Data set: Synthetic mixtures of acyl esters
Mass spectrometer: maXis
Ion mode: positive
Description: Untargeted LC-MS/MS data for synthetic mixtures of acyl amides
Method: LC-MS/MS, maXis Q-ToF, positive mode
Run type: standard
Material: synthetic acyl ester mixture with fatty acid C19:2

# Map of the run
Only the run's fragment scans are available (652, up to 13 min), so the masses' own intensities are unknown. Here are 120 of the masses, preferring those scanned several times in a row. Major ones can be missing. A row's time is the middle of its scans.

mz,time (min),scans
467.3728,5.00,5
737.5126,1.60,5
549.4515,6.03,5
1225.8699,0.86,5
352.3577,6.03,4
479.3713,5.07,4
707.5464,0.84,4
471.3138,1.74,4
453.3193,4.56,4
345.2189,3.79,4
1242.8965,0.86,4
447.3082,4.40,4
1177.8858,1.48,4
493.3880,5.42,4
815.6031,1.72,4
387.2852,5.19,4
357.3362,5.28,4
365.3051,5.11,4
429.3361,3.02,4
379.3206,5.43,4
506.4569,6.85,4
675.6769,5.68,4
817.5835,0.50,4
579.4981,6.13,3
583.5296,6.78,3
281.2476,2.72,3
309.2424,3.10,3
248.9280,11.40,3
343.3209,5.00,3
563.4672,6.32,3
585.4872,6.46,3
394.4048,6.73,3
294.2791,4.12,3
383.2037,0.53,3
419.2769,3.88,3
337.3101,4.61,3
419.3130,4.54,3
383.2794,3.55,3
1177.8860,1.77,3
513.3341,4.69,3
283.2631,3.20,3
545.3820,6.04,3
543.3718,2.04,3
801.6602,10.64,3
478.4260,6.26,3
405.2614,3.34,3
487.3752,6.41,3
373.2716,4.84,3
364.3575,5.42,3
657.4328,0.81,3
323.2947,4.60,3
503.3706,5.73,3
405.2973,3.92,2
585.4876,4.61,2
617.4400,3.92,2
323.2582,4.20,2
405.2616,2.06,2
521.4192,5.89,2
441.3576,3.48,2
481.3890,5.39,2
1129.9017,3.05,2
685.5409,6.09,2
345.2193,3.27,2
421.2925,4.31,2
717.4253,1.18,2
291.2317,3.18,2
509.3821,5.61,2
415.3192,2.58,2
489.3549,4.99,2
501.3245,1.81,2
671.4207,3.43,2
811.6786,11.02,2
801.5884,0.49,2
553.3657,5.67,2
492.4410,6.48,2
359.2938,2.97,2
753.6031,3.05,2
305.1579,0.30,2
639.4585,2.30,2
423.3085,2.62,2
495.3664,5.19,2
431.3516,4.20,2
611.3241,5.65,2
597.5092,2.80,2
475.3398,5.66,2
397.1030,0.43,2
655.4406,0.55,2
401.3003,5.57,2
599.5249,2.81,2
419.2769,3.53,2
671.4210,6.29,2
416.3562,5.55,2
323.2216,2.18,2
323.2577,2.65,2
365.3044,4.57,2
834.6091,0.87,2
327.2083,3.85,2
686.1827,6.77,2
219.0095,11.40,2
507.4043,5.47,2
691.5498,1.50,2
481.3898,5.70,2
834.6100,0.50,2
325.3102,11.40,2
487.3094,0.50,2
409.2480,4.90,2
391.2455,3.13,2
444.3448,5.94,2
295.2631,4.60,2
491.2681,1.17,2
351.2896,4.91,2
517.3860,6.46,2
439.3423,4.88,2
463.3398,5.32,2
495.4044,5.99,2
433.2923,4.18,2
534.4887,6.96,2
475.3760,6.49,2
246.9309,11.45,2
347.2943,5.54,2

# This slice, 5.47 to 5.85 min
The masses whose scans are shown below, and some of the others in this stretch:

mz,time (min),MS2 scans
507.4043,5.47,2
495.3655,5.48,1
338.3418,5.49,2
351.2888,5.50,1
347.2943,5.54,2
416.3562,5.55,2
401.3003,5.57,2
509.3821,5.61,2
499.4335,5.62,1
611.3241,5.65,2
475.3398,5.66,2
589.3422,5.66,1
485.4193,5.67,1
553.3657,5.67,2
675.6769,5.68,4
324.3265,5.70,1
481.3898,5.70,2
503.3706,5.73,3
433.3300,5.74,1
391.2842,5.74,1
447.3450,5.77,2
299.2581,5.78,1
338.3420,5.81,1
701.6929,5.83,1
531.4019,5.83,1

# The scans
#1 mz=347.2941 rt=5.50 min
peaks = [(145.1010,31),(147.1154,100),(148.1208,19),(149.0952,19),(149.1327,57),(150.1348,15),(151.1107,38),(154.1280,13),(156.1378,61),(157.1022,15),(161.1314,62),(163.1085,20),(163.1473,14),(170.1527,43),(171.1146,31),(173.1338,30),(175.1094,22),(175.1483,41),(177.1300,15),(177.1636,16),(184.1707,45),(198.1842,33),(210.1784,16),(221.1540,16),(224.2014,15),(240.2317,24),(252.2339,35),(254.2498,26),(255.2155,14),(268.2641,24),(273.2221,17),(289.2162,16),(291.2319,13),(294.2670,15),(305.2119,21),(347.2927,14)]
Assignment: Ion formula probably C23H39O2+. Some main peaks are unassigned, so the spectrum may be mixed.

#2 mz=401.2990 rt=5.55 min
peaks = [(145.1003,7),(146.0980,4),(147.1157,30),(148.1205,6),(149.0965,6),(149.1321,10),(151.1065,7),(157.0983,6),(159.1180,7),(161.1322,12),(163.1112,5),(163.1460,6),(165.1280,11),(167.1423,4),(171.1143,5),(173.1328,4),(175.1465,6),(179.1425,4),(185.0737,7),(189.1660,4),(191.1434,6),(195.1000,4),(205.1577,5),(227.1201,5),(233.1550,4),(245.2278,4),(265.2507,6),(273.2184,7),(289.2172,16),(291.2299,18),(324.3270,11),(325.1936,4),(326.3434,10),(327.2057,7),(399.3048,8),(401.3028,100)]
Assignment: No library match. No confident formula. By mass alone: 173.1328 C13H17+, 149.0965 C10H13O+.

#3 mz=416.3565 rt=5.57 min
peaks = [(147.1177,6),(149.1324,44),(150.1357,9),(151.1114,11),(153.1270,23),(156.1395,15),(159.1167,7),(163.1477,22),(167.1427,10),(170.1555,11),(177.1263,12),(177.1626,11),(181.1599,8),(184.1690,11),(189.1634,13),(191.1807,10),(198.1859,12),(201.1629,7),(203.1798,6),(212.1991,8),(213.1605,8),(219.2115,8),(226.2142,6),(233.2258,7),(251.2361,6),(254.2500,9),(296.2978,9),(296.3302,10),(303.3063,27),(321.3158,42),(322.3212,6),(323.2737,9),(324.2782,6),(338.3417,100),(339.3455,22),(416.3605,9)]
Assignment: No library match. No confident formula. By mass alone: 167.1427 C11H19O+, 159.1167 C12H15+.

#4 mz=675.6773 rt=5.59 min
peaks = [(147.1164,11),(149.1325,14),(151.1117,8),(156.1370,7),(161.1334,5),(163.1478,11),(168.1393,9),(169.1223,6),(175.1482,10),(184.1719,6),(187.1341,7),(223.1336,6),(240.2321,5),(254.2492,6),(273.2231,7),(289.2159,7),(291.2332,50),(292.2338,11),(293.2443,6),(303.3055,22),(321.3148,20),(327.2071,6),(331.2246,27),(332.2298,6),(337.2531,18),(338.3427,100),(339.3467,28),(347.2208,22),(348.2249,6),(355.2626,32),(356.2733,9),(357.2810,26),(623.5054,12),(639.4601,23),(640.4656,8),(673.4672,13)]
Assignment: Ion formula probably C44H87N2O2+. This ion alone may not settle the call.

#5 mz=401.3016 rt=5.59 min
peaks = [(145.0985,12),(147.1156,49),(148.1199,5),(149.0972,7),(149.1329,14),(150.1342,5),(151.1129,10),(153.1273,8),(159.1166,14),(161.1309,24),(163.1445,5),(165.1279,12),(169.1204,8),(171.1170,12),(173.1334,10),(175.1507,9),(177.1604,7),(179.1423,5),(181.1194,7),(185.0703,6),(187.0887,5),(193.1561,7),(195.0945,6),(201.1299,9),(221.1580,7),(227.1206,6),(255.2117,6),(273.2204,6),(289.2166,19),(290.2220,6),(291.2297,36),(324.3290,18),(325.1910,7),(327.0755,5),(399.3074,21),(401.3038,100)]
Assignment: Likely formula C24H42O3 ([M+Na]+, ion C24H42NaO3+). This ion alone may not settle the call.
Annotated peaks: 159.1166: C12H15+ | 165.1279: C11H17O+ | 169.1204: C8H18NaO2+ | 171.1170: C13H15+ | 179.1423: C12H19O+ | 181.1194: C9H18NaO2+ | 193.1561: C11H22NaO+ | 273.2204: C19H29O+ | 289.2166: C19H29O2+ | 401.3038: C24H42NaO3+ (precursor)

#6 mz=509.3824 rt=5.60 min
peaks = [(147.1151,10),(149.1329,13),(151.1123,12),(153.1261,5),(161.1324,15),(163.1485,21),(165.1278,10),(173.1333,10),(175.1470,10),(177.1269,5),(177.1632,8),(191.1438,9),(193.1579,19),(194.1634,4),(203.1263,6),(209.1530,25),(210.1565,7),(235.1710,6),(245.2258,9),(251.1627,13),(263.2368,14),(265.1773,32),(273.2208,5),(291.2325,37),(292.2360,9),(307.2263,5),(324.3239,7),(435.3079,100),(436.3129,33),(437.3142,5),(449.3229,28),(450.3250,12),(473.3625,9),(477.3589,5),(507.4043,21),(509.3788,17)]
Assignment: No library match. No confident formula. By mass alone: 165.1278 C11H17O+.

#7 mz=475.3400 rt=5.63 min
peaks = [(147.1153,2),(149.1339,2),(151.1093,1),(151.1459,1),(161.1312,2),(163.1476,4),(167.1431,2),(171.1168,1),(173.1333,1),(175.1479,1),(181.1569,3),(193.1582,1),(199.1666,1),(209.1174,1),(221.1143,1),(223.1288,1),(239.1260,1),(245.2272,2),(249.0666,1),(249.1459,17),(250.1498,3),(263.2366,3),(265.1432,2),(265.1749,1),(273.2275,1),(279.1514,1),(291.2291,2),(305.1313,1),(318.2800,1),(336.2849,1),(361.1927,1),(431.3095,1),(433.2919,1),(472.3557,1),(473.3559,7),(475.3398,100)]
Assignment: Ion formula probably C27H48NaO5+.
Annotated peaks: 167.1431: C11H19O+ | 171.1168: C13H15+ | 181.1569: C10H22NaO+ | 193.1582: C13H21O+ | 209.1174: C12H17O3+ | 221.1143: C11H18NaO3+ | 239.1260: C11H20NaO4+ | 249.1459: C13H22NaO3+ | 263.2366: C18H31O+ | 265.1432: C15H21O4+ | 433.2919: C24H42NaO5+ loss of C3H6 | 475.3398: C27H48NaO5+ (precursor)
Structure candidates for C27H48O5 [M+Na]+, most likely first: CC(CCCC(C)(O)CO)C1CCC2C3C(O)C(O)C4CC(O)CCC4(C)C3CCC12C 0.08 | C=C(CC(O)CCC)CC(C)C(C)C(=O)CC1CC(C)C(C)(CCCCC(C)C(=O)O)O1 (in silico) 0.03 | not listed 0.89

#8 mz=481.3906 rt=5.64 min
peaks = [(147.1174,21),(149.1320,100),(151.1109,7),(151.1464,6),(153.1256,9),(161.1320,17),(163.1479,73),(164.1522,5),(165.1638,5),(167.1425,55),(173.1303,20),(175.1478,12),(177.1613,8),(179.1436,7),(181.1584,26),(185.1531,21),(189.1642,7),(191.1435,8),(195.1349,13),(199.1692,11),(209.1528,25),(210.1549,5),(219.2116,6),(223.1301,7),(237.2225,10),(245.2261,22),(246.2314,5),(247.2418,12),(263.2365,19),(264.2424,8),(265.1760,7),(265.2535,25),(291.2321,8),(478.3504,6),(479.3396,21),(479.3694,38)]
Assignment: Likely formula C29H52O5 ([M+H]+, ion C29H53O5+).
Annotated peaks: 165.1638: C12H21+ | 167.1425: C11H19O+ | 179.1436: C12H19O+ | 181.1584: C12H21O+ | 185.1531: C11H21O2+ | 189.1642: C14H21+ | 191.1435: C13H19O+ | 199.1692: C12H23O2+ | 209.1528: C13H21O2+ | 245.2261: C18H29+ | 247.2418: C18H31+ | 263.2365: C18H31O+

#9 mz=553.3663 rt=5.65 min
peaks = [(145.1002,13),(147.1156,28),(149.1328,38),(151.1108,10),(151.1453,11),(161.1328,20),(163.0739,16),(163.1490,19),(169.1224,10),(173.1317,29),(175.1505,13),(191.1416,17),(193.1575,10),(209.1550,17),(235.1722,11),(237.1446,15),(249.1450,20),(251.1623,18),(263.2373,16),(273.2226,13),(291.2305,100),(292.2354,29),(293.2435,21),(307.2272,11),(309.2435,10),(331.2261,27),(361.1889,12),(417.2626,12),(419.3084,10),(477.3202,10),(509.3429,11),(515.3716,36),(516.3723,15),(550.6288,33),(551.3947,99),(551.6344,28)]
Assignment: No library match. No confident formula. By mass alone: 173.1317 C13H17+, 169.1224 C10H17O2+.

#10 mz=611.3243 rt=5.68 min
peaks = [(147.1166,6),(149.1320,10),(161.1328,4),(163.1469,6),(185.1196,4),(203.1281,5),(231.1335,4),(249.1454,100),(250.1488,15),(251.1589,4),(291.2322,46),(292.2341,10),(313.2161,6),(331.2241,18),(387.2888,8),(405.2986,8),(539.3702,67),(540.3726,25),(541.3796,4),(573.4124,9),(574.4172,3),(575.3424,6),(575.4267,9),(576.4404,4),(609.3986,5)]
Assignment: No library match. No confident formula.

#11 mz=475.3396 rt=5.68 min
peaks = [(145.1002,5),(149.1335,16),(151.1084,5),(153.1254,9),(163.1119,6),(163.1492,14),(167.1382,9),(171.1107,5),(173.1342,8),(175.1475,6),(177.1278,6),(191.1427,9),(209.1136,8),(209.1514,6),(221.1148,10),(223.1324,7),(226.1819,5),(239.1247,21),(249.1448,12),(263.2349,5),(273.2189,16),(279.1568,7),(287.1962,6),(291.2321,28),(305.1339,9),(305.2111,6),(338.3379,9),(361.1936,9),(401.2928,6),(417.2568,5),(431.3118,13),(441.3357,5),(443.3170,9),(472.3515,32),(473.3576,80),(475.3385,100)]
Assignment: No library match. No confident formula. By mass alone: 163.1119 C11H15O+.

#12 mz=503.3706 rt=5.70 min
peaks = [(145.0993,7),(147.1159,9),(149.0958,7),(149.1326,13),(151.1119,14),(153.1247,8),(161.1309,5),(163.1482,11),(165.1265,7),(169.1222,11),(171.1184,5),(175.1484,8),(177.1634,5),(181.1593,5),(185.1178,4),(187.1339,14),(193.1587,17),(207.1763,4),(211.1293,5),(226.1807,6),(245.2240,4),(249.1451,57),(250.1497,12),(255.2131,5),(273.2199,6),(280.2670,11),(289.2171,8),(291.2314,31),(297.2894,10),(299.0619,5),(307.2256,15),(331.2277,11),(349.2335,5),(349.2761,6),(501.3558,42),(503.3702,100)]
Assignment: Appears at about the same time as scan 8, and the two masses fit one molecule, C29H52O5, as [M+H]+ there and [M+Na]+ here. Going by this scan only: Ion formula probably C31H51O5+. This scan alone may not settle the call.

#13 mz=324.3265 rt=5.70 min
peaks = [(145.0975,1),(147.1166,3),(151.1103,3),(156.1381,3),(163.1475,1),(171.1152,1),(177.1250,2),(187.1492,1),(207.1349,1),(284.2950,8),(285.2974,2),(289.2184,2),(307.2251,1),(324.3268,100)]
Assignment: Ion formula probably C21H42NO+.
Annotated peaks: 156.1381: C9H18NO+ | 284.2950: C18H38NO+ loss of C3H4 | 324.3268: C21H42NO+ (precursor)

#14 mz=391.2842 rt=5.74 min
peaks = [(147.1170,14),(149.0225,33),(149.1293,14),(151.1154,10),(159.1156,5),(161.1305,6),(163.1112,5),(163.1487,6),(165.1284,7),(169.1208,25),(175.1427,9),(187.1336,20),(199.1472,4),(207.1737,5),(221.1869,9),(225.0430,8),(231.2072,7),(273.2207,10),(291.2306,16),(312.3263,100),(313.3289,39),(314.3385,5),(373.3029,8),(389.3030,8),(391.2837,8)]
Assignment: Ion formula C24H39O4+; adduct and structure open. Some main peaks are unassigned, so the spectrum may be mixed.

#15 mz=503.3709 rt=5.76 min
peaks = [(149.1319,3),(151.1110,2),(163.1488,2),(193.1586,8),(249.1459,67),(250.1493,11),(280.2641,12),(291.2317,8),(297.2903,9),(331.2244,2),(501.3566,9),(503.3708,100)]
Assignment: Elutes with scan 8, and the two masses fit one molecule, C29H52O5, as [M+H]+ there and [M+Na]+ here. The ion is then C29H52NaO5+.
Annotated peaks: 193.1586: C13H21O+ | 249.1459: C13H22NaO3+ | 503.3708: C29H52NaO5+ (precursor)

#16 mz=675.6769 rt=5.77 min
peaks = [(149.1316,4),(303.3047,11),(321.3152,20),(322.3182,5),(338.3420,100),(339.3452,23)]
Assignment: Ion formula C44H87N2O2+; adduct and structure open.
Annotated peaks: 303.3047: C22H39+ | 321.3152: C22H41O+ | 338.3420: C22H44NO+

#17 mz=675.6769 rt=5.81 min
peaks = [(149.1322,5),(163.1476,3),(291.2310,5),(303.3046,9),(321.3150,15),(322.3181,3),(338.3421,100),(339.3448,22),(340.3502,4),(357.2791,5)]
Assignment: Ion formula C44H87N2O2+; adduct and structure open. Likely class: Fatty Acyls.
Annotated peaks: 303.3046: C22H39+ | 321.3150: C22H41O+ | 338.3421: C22H44NO+

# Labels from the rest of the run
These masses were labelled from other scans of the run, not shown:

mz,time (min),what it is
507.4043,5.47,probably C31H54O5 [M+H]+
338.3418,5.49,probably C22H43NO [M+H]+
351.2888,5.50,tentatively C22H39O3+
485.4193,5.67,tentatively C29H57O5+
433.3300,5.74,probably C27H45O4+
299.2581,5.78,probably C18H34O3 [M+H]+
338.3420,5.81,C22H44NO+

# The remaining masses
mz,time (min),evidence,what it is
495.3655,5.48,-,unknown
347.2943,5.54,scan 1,tentatively C23H39O2+ (the spectrum may be mixed)
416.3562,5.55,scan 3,unknown
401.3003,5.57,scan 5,probably C24H42O3 [M+Na]+
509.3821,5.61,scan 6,unknown
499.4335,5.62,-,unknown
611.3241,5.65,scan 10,unknown
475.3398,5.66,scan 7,tentatively C27H48NaO5+
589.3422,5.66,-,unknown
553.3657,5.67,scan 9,unknown
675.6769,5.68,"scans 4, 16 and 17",tentatively C44H87N2O2+
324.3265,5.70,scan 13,tentatively C21H42NO+
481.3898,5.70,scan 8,probably C29H52O5 [M+H]+
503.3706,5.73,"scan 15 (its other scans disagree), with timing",probably [M+Na]+ of the molecule that gives 481.3898 (C29H52O5)
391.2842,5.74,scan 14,probably C24H39O4+ (the spectrum may be mixed)
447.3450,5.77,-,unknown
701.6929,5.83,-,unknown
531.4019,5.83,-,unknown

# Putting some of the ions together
- At 5.70 min, 2 masses probably come from one molecule, C29H52O5: 481.3898 [M+H]+ and 503.3706 [M+Na]+.